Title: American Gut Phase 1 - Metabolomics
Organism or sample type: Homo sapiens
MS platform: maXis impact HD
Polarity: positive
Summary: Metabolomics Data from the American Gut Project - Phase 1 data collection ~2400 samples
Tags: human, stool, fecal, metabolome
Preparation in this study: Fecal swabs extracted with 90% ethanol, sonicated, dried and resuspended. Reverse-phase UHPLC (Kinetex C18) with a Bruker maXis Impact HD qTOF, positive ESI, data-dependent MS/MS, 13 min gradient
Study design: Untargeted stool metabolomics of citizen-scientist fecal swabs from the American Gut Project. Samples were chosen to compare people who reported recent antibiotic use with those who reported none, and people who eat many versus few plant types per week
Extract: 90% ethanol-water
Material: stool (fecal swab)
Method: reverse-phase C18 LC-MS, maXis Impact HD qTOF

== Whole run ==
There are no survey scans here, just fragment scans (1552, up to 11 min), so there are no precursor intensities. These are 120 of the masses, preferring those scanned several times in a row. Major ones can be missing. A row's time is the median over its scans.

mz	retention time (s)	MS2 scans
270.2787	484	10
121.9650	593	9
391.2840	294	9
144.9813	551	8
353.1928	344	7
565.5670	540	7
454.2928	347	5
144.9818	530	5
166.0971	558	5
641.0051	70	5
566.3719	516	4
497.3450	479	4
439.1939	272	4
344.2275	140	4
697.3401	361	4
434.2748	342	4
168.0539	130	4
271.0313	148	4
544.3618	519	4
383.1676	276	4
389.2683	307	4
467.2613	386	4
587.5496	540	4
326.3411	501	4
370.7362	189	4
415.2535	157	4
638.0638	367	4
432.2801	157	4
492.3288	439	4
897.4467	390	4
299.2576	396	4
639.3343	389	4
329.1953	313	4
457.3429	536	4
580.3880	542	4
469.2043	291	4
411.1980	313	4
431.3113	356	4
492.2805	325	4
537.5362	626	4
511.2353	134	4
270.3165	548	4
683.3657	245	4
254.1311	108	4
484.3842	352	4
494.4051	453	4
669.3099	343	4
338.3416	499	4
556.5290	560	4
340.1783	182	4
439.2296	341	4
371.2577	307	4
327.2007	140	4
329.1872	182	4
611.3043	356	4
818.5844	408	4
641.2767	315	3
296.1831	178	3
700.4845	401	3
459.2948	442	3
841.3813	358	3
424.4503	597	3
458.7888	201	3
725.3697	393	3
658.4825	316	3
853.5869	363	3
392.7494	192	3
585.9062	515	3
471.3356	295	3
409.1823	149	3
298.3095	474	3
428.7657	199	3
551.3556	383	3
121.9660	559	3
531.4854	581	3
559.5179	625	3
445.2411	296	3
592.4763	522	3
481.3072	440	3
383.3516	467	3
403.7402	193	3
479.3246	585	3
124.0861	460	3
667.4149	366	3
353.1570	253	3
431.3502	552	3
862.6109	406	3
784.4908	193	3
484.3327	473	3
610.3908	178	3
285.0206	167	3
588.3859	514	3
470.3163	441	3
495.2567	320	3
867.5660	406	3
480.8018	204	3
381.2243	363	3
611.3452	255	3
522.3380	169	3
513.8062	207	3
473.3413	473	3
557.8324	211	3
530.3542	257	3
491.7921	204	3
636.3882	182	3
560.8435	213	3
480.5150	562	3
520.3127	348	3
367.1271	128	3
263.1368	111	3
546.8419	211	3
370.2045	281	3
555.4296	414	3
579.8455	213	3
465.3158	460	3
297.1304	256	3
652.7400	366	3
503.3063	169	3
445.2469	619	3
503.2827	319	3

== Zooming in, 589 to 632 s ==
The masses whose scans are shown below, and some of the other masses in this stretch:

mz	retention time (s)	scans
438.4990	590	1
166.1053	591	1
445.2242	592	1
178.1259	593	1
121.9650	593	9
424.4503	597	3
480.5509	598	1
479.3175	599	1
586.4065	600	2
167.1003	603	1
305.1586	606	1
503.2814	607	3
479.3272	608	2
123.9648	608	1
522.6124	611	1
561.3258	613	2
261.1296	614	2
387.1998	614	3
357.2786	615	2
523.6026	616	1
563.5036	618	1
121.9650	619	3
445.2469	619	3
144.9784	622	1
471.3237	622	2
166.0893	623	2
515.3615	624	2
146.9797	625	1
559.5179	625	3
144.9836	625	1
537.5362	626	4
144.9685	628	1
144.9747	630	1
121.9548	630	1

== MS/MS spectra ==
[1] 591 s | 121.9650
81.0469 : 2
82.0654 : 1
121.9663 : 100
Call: Reads as inorganic or metal-containing ion. This scan alone may not settle the call. Estimated probability 0.65.

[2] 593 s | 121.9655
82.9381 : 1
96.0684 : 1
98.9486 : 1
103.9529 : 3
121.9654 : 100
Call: Reads as inorganic or metal-containing ion. Estimated probability 0.65.

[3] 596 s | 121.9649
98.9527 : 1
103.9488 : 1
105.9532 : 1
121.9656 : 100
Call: Reads as inorganic or metal-containing ion. This scan alone may not settle the call. Estimated probability 0.70.

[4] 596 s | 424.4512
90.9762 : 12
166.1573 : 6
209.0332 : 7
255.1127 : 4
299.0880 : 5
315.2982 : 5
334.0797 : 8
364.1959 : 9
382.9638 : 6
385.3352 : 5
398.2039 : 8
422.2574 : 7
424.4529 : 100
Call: Best ion formula, uncertain: C28H58NO+. This scan alone may not settle the call.

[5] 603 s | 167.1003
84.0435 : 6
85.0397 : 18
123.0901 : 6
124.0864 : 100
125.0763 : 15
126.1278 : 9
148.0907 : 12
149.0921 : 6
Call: Unknown.

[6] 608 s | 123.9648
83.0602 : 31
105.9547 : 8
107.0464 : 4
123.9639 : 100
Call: Reads as inorganic or metal-containing ion. This scan alone may not settle the call. Estimated probability 0.72.

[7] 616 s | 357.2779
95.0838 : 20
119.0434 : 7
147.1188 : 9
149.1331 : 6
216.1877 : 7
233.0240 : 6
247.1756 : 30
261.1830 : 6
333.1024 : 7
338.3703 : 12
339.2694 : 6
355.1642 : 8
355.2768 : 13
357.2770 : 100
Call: The ion is C24H37O2+. This scan alone may not settle the call.

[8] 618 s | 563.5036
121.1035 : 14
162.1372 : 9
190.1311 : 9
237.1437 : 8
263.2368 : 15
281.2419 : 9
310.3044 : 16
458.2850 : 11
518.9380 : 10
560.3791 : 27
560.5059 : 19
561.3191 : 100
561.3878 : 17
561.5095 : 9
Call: The ion is C36H67O4+. This scan alone may not settle the call. Some main peaks are unassigned, so the spectrum may be mixed.

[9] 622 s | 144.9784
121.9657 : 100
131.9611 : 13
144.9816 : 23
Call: Reads as inorganic or metal-containing ion. This scan alone may not settle the call. Estimated probability 0.56.

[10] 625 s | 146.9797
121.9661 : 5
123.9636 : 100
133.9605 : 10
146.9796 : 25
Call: Reads as inorganic or metal-containing ion. Estimated probability 0.80.

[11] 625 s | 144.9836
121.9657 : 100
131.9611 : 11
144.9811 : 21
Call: Best ion formula, uncertain: C5H2N2NaS+. This scan alone may not settle the call. Some main peaks are unassigned, so the spectrum may be mixed.

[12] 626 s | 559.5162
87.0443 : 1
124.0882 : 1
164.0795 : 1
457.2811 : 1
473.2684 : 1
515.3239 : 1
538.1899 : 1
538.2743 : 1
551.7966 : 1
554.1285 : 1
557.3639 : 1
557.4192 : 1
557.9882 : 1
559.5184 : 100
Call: Best ion formula, uncertain: C34H68N2NaO2+. Another ion of the same compound would help confirm this.

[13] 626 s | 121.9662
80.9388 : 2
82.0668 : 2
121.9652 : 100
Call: Reads as inorganic or metal-containing ion. This scan alone may not settle the call. Estimated probability 0.73.

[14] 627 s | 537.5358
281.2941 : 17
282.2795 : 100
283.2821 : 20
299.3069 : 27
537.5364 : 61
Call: Tentatively N-[2-(hexadecanoylamino)ethyl]hexadecanamide, CCCCCCCCCCCCCCCC(=O)NCCNC(=O)CCCCCCCCCCCCCCC or a related isomer (C34H68N2O2, [M+H]+). Estimated probability 0.68.
Peaks:
  537.5364: precursor
  299.3069: C18H39N2O+
  282.2795: C18H36NO+
  281.2941: C18H37N2+

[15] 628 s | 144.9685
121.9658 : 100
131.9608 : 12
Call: Reads as inorganic or metal-containing ion. Estimated probability 0.80.

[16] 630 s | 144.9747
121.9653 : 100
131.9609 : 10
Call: Reads as inorganic or metal-containing ion. Estimated probability 0.80.

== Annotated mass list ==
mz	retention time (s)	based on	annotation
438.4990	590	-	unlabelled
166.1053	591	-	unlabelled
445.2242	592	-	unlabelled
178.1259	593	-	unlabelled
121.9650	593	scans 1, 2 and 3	probably an inorganic or metal-containing ion
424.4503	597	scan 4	tentatively C28H58NO+
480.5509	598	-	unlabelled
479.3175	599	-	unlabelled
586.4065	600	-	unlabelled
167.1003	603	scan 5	unlabelled
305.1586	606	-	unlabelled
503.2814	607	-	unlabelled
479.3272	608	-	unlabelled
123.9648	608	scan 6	probably an inorganic or metal-containing ion
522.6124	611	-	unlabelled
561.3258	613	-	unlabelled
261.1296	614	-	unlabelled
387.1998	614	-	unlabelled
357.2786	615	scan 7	probably C24H37O2+
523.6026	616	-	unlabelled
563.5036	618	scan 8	probably C36H67O4+ (the spectrum may be mixed)
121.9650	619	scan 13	probably an inorganic or metal-containing ion
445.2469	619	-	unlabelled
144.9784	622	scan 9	probably an inorganic or metal-containing ion
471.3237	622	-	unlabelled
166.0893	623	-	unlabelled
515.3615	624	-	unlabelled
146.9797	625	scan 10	probably an inorganic or metal-containing ion
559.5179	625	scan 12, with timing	probably [M+Na]+ of the molecule that gives 537.5362 (tentatively N-[2-(hexadecanoylamino)ethyl]hexadecanamide or an isomer), usually a lab contaminant
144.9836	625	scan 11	tentatively C5H2N2NaS+ (the spectrum may be mixed)
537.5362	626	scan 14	tentatively N-[2-(hexadecanoylamino)ethyl]hexadecanamide or an isomer, C34H68N2O2 [M+H]+, usually a lab contaminant
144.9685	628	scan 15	probably an inorganic or metal-containing ion
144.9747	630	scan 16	probably an inorganic or metal-containing ion
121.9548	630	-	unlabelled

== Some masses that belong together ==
- At 626 s, 2 masses probably come from one molecule, tentatively N-[2-(hexadecanoylamino)ethyl]hexadecanamide or an isomer (C34H68N2O2), usually a lab contaminant: 537.5362 [M+H]+ and 559.5179 [M+Na]+.